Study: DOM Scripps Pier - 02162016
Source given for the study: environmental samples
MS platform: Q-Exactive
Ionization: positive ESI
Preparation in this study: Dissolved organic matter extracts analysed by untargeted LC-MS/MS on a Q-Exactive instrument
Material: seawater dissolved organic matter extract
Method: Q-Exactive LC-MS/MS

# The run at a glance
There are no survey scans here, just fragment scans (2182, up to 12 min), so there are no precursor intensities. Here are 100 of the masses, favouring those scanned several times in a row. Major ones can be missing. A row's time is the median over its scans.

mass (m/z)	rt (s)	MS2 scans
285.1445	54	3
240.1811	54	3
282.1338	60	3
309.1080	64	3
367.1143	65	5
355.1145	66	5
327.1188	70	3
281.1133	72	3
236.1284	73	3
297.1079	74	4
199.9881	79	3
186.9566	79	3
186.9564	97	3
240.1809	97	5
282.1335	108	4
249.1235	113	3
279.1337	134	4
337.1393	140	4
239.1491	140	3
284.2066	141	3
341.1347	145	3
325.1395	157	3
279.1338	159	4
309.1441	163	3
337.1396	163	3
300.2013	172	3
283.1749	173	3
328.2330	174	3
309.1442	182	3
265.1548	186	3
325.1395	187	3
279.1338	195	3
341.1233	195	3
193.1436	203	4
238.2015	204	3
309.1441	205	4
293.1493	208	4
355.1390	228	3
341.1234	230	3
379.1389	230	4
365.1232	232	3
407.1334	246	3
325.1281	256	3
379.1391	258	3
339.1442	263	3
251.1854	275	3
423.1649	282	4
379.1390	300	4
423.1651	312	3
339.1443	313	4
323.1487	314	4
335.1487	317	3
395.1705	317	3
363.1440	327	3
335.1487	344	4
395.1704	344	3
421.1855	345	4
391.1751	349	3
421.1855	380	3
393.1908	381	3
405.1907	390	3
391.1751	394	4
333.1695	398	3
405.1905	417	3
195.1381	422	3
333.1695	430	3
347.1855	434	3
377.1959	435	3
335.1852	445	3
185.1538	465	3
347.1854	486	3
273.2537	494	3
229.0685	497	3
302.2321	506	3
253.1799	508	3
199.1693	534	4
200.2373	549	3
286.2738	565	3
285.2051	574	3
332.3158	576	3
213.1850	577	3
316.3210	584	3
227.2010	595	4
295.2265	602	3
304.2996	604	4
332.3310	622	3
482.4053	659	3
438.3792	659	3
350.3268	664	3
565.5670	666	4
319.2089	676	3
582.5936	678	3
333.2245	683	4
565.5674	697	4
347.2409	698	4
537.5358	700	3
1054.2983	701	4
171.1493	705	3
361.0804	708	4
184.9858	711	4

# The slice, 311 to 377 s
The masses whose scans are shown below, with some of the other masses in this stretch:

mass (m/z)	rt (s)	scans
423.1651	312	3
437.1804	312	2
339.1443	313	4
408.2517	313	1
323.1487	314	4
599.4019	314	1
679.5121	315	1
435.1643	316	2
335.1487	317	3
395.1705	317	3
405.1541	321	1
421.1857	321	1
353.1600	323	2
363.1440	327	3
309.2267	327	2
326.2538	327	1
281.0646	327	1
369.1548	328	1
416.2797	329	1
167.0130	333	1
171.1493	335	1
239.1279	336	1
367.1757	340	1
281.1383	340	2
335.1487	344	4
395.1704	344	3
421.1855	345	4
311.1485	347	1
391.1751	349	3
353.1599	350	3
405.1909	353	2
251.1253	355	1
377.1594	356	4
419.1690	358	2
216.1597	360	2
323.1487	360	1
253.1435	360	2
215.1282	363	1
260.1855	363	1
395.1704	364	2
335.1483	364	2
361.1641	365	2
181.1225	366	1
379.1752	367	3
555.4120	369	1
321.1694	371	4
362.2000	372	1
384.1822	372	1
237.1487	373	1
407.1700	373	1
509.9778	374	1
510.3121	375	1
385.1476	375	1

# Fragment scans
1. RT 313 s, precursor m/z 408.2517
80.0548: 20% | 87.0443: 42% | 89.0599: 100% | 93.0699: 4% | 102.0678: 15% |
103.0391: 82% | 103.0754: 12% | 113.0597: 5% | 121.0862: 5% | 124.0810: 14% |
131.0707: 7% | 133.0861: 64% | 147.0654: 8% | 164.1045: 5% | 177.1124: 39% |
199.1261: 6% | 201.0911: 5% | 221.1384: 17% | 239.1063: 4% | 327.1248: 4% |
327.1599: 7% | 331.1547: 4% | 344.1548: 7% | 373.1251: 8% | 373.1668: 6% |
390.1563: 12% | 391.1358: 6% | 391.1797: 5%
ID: Tentative formulas, best first: C19H39NO6P+, score 0.15. Small ions: 147.0654 C6H11O4+, 133.0861 C6H13O3+, 131.0707 C6H11O3+, 103.0754 C5H11O2+, 103.0391 C4H7O3+, 89.0599 C4H9O2+, 87.0443 C4H7O2+. Possible markers: 133.0861 (polyethylene glycol unit), 89.0599 (polyethylene glycol unit).

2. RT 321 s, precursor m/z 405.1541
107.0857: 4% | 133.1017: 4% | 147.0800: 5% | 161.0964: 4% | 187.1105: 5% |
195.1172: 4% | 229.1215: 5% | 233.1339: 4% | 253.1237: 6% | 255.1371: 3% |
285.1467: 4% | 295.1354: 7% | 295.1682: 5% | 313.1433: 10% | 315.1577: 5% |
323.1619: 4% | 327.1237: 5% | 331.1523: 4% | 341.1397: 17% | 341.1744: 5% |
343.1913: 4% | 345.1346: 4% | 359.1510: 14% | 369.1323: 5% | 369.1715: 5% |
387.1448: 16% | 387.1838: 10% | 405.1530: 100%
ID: Ion formula C21H25O8+; adduct and structure open.
Assigned peaks: 405.1530 C21H25O8+ (precursor); 387.1448 C21H23O7+ loss of H2O; 345.1346 C19H21O6+ loss of C2H4O2; 341.1397 C20H21O5+ loss of CH2O2 + H2O; 327.1237 C19H19O5+ loss of C2H6O3; 313.1433 C19H21O4+ loss of C2H4O4; 253.1237 C17H17O2+ loss of C4H8O6; 195.1172 C15H15+; 161.0964 C11H13O+; 147.0800 C10H11O+; 133.1017 C10H13+; 107.0857 C8H11+

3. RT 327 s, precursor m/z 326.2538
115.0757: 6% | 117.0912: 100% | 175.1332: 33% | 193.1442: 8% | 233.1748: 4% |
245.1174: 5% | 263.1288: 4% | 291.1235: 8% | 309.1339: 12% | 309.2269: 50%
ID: Ion C15H36NO6+, likely [M+NH4]+ of C15H32O6; structure open. Class: Organooxygen compounds.
Assigned peaks: 309.2269 C15H33O6+ loss of NH3; 233.1748 C12H25O4+; 193.1442 C9H21O4+ loss of C6H15NO2; 175.1332 C9H19O3+; 117.0912 C6H13O2+; 115.0757 C6H11O2+

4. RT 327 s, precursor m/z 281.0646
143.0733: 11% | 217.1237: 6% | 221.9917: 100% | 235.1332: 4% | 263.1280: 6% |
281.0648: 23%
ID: Ion formula C13H18BrN2+; adduct and structure open.
Possible structures for C13H18BrN2 [M]+ (probability): 2-(5-bromo-1H-indol-3-yl)ethyl-trimethylazanium, C[N+](C)(C)CCc1c[nH]c2ccc(Br)cc12, p=7%; C[N+](C)(C)CCc1c[nH]c2cc(Br)ccc12 (in silico), p=6%; something else, p=87%
Assigned peaks: 281.0648 C13H18BrN2+ (precursor); 221.9917 C10H9BrN+ loss of C3H9N; 143.0733 C10H9N+•

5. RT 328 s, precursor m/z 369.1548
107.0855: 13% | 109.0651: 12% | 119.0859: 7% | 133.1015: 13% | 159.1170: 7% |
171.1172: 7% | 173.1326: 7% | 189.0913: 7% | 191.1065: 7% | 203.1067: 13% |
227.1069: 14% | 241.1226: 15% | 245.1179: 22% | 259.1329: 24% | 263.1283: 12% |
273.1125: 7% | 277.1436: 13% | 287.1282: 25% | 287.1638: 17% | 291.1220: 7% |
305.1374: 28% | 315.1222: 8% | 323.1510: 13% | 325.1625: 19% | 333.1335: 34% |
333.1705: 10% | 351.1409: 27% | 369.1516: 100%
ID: Precursor loses 2 H2O to 333.1335, 3 H2O to 315.1222, C6H12O6 to 189.0913. Small ions: 173.1326 C13H17+, 171.1172 C13H15+, 159.1170 C12H15+, 133.1015 C10H13+, 119.0859 C9H11+, 109.0651 C7H9O+, 107.0855 C8H11+.

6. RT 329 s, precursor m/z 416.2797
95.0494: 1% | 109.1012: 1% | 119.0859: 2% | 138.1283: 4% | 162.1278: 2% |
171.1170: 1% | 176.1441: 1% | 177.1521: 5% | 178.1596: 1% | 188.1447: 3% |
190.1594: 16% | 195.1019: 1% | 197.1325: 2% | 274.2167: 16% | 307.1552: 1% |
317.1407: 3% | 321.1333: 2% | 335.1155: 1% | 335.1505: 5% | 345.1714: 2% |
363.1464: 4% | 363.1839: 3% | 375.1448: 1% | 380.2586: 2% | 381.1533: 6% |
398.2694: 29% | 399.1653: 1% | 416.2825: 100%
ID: Ion C25H38NO4+, likely [M+H]+ of C25H37NO4; structure open.
Possible structures for C25H37NO4 [M+H]+ (probability): Phomacin C, CC1=CC2C=C(C)C(C)C3C(CC(C)C)NC(=O)C23C(=O)C=CC(O)CC(CO)C1, p=9%; Cytochrysin B, CC1=CC2C=C(C)C(C)C3C(CC(C)C)NC(=O)C23OC(=O)C=CC(O)CC(C)C1, p=4%; something else, p=87%
Assigned peaks: 416.2825 C25H38NO4+ (precursor); 398.2694 C25H36NO3+ loss of H2O; 380.2586 C25H34NO2+ loss of 2 H2O; 274.2167 C18H28NO+ loss of C7H10O3; 197.1325 C15H17+; 195.1019 C11H15O3+; 190.1594 C13H20N+; 188.1447 C13H18N+; 178.1596 C12H20N+; 177.1521 C12H19N+•; 176.1441 C12H18N+; 171.1170 C13H15+; 162.1278 C11H16N+; 138.1283 C9H16N+; 119.0859 C9H11+; 109.1012 C8H13+; 95.0494 C6H7O+

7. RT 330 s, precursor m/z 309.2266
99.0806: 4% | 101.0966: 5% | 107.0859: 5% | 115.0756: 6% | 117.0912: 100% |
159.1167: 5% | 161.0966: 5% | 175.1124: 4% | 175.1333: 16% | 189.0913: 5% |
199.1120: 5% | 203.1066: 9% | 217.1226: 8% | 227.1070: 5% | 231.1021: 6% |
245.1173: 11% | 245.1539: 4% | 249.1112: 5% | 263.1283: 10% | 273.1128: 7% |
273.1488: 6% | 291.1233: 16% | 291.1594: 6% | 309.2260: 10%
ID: Appears at about the same time as scan 3, and the two masses fit one molecule, C15H32O6, as [M+NH4]+ there and [M+H]+ here. So this ion is probably C15H33O6+.
Assigned peaks: 309.2260 C15H33O6+ (precursor); 175.1333 C9H19O3+ loss of C6H14O3; 161.0966 C11H13O+; 159.1167 C12H15+; 117.0912 C6H13O2+ loss of C9H20O4; 115.0756 C6H11O2+; 107.0859 C8H11+; 101.0966 C6H13O+; 99.0806 C6H11O+

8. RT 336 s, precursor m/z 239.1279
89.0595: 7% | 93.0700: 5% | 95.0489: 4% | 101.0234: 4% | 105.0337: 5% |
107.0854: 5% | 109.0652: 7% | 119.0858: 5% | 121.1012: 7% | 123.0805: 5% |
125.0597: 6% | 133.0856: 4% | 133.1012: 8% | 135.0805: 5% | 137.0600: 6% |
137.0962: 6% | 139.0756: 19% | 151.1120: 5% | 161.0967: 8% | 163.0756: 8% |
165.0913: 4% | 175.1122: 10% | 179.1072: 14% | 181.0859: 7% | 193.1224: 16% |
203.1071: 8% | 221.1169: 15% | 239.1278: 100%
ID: Ion C13H19O4+, likely [M+H]+ of C13H18O4; structure open.
Assigned peaks: 239.1278 C13H19O4+ (precursor); 221.1169 C13H17O3+ loss of H2O; 203.1071 C13H15O2+ loss of 2 H2O; 193.1224 C12H17O2+ loss of CH2O2; 181.0859 C10H13O3+ loss of C3H6O; 179.1072 C11H15O2+ loss of C2H4O2; 175.1122 C12H15O+ loss of CH2O2 + H2O; 165.0913 C10H13O2+ loss of C3H6O2; 163.0756 C10H11O2+ loss of C3H8O2; 161.0967 C11H13O+ loss of C2H6O3; 151.1120 C10H15O+ loss of C3H4O3; 139.0756 C8H11O2+ loss of C5H8O2; 137.0962 C9H13O+ loss of C4H6O3; 137.0600 C8H9O2+ loss of C5H10O2; 135.0805 C9H11O+ loss of C4H8O3; 133.1012 C10H13+ loss of C3H6O4; 133.0856 C6H13O3+ loss of C7H6O; 125.0597 C7H9O2+ loss of C6H10O2; 123.0805 C8H11O+ loss of C5H8O3; 121.1012 C9H13+ loss of C4H6O4; 119.0858 C9H11+ loss of C4H8O4; 109.0652 C7H9O+ loss of C6H10O3; 107.0854 C8H11+ loss of C5H8O4; 105.0337 C7H5O+ loss of C6H14O3; 101.0234 C4H5O3+ loss of C9H14O; 95.0489 C6H7O+ loss of C7H12O3; 93.0700 C7H9+ loss of C6H10O4; 89.0595 C4H9O2+ loss of C9H10O2

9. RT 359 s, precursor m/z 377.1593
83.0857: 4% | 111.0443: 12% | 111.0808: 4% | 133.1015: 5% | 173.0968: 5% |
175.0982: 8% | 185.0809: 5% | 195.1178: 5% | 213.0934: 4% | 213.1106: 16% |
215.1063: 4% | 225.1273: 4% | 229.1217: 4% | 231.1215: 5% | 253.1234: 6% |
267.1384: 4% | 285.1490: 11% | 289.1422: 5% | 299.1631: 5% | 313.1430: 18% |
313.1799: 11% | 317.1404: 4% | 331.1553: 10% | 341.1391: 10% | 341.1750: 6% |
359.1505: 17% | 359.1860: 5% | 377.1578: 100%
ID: Precursor loses 2 H2O to 341.1391, CH2O2 + H2O to 313.1430, C6H10O5 to 215.1063. Small ions: 133.1015 C10H13+, 111.0808 C7H11O+, 111.0443 C6H7O2+, 83.0857 C6H11+.

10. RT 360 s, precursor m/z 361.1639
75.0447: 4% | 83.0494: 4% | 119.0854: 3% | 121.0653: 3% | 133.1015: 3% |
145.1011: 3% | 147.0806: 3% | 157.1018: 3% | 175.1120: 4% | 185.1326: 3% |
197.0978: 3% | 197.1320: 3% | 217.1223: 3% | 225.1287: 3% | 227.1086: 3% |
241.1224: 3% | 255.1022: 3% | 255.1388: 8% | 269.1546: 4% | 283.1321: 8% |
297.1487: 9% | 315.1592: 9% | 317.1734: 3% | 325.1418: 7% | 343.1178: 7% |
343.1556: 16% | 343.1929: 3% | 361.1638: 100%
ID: Ion formula probably C20H25O6+.
Assigned peaks: 361.1638 C20H25O6+ (precursor); 343.1556 C20H23O5+ loss of H2O; 315.1592 C19H23O4+ loss of CH2O2; 297.1487 C19H21O3+ loss of CH2O2 + H2O; 269.1546 C18H21O2+ loss of C2H4O4; 255.1388 C17H19O2+ loss of C3H6O4; 255.1022 C16H15O3+ loss of C4H10O3; 241.1224 C16H17O2+ loss of C4H8O4; 225.1287 C16H17O+ loss of C4H8O5; 217.1223 C14H17O2+ loss of C6H8O4; 197.1320 C15H17+ loss of C5H8O6; 185.1326 C14H17+ loss of C6H8O6; 175.1120 C12H15O+ loss of C8H10O5; 157.1018 C12H13+; 147.0806 C10H11O+; 145.1011 C11H13+; 133.1015 C10H13+; 121.0653 C8H9O+; 119.0854 C9H11+; 83.0494 C5H7O+; 75.0447 C3H7O2+

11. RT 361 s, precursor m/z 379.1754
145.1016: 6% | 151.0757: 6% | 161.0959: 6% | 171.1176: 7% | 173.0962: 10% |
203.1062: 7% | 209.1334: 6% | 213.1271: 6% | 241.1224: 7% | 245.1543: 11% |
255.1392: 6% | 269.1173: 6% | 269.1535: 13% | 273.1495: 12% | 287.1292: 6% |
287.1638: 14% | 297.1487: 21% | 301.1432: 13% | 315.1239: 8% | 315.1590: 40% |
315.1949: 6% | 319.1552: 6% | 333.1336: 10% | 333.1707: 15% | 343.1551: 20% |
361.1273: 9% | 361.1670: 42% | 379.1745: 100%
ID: Ion C20H27O7+, likely [M+H]+ of C20H26O7; structure open.
Assigned peaks: 379.1745 C20H27O7+ (precursor); 343.1551 C20H23O5+ loss of 2 H2O; 333.1707 C19H25O5+ loss of CH2O2; 333.1336 C18H21O6+ loss of C2H6O; 319.1552 C18H23O5+ loss of C2H4O2; 315.1590 C19H23O4+ loss of CH2O2 + H2O; 315.1239 C18H19O5+; 301.1432 C18H21O4+ loss of C2H6O3; 297.1487 C19H21O3+; 287.1638 C18H23O3+ loss of C2H4O4; 287.1292 C17H19O4+ loss of C3H8O3; 273.1495 C17H21O3+ loss of C3H6O4; 269.1535 C18H21O2+ loss of C2H6O5; 269.1173 C17H17O3+; 255.1392 C17H19O2+ loss of C3H8O5; 245.1543 C16H21O2+ loss of C4H6O5; 241.1224 C16H17O2+ loss of C4H10O5; 213.1271 C15H17O+ loss of C5H10O6; 209.1334 C16H17+ loss of C4H10O7; 203.1062 C13H15O2+ loss of C7H12O5; 173.0962 C12H13O+; 171.1176 C13H15+; 161.0959 C11H13O+; 151.0757 C9H11O2+; 145.1016 C11H13+

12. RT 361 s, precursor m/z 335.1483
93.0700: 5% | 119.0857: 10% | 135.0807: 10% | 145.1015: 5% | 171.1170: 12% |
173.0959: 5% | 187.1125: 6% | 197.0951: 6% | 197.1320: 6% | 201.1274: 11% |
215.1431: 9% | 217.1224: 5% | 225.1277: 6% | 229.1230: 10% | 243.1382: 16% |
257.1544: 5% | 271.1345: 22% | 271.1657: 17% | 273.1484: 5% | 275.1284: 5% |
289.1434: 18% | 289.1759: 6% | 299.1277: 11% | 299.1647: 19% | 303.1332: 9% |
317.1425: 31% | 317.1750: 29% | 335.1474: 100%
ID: Precursor loses 2 H2O to 299.1277, CH2O2 to 289.1434, C2H4O2 to 275.1284, C6H10O5 to 173.0959. Small ions: 171.1170 C13H15+, 145.1015 C11H13+, 135.0807 C9H11O+, 119.0857 C9H11+, 93.0700 C7H9+.

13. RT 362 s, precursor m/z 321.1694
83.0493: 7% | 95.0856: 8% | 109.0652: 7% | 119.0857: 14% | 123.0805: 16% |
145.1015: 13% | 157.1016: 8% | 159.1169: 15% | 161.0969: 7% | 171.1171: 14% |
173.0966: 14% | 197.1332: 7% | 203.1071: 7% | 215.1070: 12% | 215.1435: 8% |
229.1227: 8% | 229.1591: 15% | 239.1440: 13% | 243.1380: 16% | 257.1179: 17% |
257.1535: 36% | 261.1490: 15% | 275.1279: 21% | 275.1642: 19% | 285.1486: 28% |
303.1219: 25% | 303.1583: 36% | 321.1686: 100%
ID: Ion C18H25O5+, likely [M+H]+ of C18H24O5; structure open.
Assigned peaks: 321.1686 C18H25O5+ (precursor); 285.1486 C18H21O3+ loss of 2 H2O; 275.1642 C17H23O3+ loss of CH2O2; 275.1279 C16H19O4+ loss of C2H6O; 261.1490 C16H21O3+ loss of C2H4O2; 257.1535 C17H21O2+ loss of CH2O2 + H2O; 257.1179 C16H17O3+; 243.1380 C16H19O2+ loss of C2H6O3; 239.1440 C17H19O+; 229.1591 C16H21O+ loss of C2H4O4; 229.1227 C15H17O2+ loss of C3H8O3; 215.1435 C15H19O+ loss of C3H6O4; 215.1070 C14H15O2+ loss of C4H10O3; 203.1071 C13H15O2+ loss of C5H10O3; 197.1332 C15H17+ loss of C3H8O5; 173.0966 C12H13O+ loss of C6H12O4; 171.1171 C13H15+ loss of C5H10O5; 161.0969 C11H13O+ loss of C7H12O4; 159.1169 C12H15+ loss of C6H10O5; 157.1016 C12H13+ loss of C6H12O5; 145.1015 C11H13+ loss of C7H12O5; 123.0805 C8H11O+ loss of C10H14O4; 119.0857 C9H11+; 109.0652 C7H9O+; 95.0856 C7H11+; 83.0493 C5H7O+

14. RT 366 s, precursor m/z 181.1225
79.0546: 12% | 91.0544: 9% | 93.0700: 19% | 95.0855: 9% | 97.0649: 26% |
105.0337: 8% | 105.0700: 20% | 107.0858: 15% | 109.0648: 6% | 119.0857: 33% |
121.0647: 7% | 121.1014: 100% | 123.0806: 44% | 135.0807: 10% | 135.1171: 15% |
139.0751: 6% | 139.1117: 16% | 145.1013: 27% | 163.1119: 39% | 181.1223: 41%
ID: Ion formula C11H17O2+; adduct and structure open. Possibly formed in the source.
Assigned peaks: 181.1223 C11H17O2+ (precursor); 163.1119 C11H15O+ loss of H2O; 145.1013 C11H13+ loss of 2 H2O; 139.1117 C9H15O+ loss of C2H2O; 139.0751 C8H11O2+ loss of C3H6; 135.1171 C10H15+ loss of CH2O2; 135.0807 C9H11O+ loss of C2H6O; 123.0806 C8H11O+ loss of C3H6O; 121.1014 C9H13+ loss of C2H4O2; 121.0647 C8H9O+ loss of C3H8O; 119.0857 C9H11+ loss of C2H6O2; 109.0648 C7H9O+ loss of C4H8O; 107.0858 C8H11+ loss of C3H6O2; 105.0700 C8H9+ loss of C3H8O2; 97.0649 C6H9O+ loss of C5H8O; 95.0855 C7H11+ loss of C4H6O2; 93.0700 C7H9+ loss of C4H8O2; 91.0544 C7H7+ loss of C4H10O2; 79.0546 C6H7+ loss of C5H10O2

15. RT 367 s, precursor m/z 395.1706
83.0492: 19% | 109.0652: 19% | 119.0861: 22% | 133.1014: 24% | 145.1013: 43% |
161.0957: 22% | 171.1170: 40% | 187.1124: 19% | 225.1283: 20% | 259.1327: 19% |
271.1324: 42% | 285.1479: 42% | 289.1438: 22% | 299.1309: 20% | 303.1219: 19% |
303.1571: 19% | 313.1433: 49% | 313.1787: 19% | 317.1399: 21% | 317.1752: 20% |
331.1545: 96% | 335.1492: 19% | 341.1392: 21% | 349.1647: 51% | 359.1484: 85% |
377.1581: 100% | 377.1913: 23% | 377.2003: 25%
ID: Precursor loses CH2O2 to 349.1647, 3 H2O to 341.1392, C2H4O2 to 335.1492, CH2O2 + H2O to 331.1545. Small ions: 171.1170 C13H15+, 145.1013 C11H13+, 133.1014 C10H13+, 119.0861 C9H11+, 109.0652 C7H9O+, 83.0492 C5H7O+.

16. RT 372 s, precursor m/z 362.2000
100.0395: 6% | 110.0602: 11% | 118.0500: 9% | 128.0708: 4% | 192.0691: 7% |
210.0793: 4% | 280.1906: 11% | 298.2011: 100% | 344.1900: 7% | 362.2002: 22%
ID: Ion formula probably C17H32NO5S+. This ion alone may not settle the call.
Assigned peaks: 362.2002 C17H32NO5S+ (precursor); 344.1900 C17H30NO4S+ loss of H2O; 298.2011 C16H28NO4+ loss of CH4OS; 280.1906 C16H26NO3+; 210.0793 C7H16NO4S+ loss of C10H16O; 192.0691 C7H14NO3S+ loss of C10H18O2; 128.0708 C6H10NO2+; 118.0500 C4H8NO3+; 110.0602 C6H8NO+; 100.0395 C4H6NO2+

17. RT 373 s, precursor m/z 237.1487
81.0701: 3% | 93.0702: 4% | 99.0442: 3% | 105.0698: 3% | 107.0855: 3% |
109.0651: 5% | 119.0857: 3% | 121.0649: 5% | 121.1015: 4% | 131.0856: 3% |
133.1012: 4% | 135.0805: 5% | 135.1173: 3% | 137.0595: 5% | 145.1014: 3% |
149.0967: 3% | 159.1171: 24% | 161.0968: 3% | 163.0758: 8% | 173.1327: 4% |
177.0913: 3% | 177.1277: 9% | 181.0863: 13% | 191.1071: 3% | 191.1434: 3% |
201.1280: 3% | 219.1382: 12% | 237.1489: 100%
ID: Ion C14H21O3+, likely [M+H]+ of C14H20O3; structure open.
Assigned peaks: 237.1489 C14H21O3+ (precursor); 219.1382 C14H19O2+ loss of H2O; 201.1280 C14H17O+ loss of 2 H2O; 191.1434 C13H19O+ loss of CH2O2; 191.1071 C12H15O2+ loss of C2H6O; 181.0863 C10H13O3+ loss of C4H8; 177.1277 C12H17O+ loss of C2H4O2; 177.0913 C11H13O2+ loss of C3H8O; 173.1327 C13H17+ loss of CH2O2 + H2O; 163.0758 C10H11O2+ loss of C4H10O; 161.0968 C11H13O+ loss of C3H8O2; 159.1171 C12H15+ loss of C2H6O3; 149.0967 C10H13O+ loss of C4H8O2; 145.1014 C11H13+ loss of C3H8O3; 137.0595 C8H9O2+ loss of C6H12O; 135.1173 C10H15+ loss of C4H6O3; 135.0805 C9H11O+ loss of C5H10O2; 133.1012 C10H13+ loss of C4H8O3; 131.0856 C10H11+ loss of C4H10O3; 121.1015 C9H13+ loss of C5H8O3; 121.0649 C8H9O+ loss of C6H12O2; 119.0857 C9H11+ loss of C5H10O3; 109.0651 C7H9O+ loss of C7H12O2; 107.0855 C8H11+ loss of C6H10O3; 105.0698 C8H9+ loss of C6H12O3; 99.0442 C5H7O2+ loss of C9H14O; 93.0702 C7H9+ loss of C7H12O3; 81.0701 C6H9+ loss of C8H12O3

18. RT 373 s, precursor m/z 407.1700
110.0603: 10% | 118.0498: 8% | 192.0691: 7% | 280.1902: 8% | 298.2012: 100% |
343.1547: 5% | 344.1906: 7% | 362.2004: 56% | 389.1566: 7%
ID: Ion formula C21H27O8+; adduct and structure open. A better scan would help confirm this. Some main peaks are unassigned, so the spectrum may be mixed.

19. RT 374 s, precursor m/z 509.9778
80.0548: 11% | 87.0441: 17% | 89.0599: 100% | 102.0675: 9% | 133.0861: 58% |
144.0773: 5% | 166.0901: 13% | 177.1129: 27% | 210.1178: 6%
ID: Small ions: 144.0773 C5H10N3O2+, 133.0861 C6H13O3+, 89.0599 C4H9O2+, 87.0441 C4H7O2+. Possible markers: 133.0861 (polyethylene glycol unit), 89.0599 (polyethylene glycol unit).

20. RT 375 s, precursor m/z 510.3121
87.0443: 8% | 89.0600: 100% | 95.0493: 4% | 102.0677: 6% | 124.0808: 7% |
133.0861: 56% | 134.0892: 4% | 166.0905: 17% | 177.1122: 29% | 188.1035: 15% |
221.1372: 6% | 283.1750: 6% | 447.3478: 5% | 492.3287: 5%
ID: Small ions: 133.0861 C6H13O3+, 89.0600 C4H9O2+, 87.0443 C4H7O2+. Possible markers: 133.0861 (polyethylene glycol unit), 89.0600 (polyethylene glycol unit).

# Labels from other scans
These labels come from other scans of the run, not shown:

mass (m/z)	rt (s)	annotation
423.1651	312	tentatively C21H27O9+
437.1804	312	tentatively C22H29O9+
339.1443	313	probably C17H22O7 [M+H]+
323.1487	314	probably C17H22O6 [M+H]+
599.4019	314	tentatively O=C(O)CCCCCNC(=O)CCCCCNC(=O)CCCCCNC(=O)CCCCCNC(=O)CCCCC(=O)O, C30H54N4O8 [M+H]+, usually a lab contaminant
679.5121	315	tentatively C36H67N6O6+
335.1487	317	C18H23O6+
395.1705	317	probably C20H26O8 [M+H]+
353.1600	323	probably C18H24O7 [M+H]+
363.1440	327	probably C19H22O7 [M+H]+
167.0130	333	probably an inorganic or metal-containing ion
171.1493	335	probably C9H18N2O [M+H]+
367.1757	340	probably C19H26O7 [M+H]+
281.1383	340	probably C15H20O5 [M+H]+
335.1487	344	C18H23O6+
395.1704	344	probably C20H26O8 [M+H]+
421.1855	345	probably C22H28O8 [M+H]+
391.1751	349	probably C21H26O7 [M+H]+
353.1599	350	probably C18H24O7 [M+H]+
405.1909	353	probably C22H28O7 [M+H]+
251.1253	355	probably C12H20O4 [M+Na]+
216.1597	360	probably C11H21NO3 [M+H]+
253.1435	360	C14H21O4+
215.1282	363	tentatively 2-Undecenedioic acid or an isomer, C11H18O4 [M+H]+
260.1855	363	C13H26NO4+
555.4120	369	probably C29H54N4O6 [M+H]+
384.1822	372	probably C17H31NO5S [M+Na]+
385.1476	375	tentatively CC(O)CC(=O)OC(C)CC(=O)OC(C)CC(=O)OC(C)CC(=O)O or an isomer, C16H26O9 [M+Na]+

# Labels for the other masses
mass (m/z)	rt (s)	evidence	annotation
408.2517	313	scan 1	unknown
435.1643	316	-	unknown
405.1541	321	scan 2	C21H25O8+
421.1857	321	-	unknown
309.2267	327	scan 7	probably C15H32O6 [M+H]+
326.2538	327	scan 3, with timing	probably [M+NH4]+ of the molecule that gives 309.2267 (C15H32O6)
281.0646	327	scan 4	C13H18BrN2+
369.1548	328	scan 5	unknown
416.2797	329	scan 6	probably C25H37NO4 [M+H]+
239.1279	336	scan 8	probably C13H18O4 [M+H]+
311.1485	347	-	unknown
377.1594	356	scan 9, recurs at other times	unknown (perhaps background, or a peak's tail)
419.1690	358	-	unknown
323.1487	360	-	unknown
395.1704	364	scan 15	unknown
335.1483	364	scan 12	unknown
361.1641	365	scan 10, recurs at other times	tentatively C20H25O6+ (perhaps background, or a peak's tail)
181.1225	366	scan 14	C11H17O2+
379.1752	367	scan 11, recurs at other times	probably C20H26O7 [M+H]+ (perhaps background, or a peak's tail)
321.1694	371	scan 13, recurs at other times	probably C18H24O5 [M+H]+ (perhaps background, or a peak's tail)
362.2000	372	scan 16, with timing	probably [M+H]+ of the molecule that gives 384.1822 (C17H31NO5S)
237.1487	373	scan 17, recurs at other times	probably C14H20O3 [M+H]+ (perhaps background, or a peak's tail)
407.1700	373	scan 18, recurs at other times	probably C21H27O8+ (the spectrum may be mixed) (perhaps background, or a peak's tail)
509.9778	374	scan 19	unknown
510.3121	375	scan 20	unknown

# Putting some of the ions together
- At 327 s, 2 masses probably come from one molecule, C15H32O6: 309.2267 [M+H]+ and 326.2538 [M+NH4]+.
- At 372 s, 2 masses probably come from one molecule, C17H31NO5S: 384.1822 [M+Na]+ and 362.2000 [M+H]+.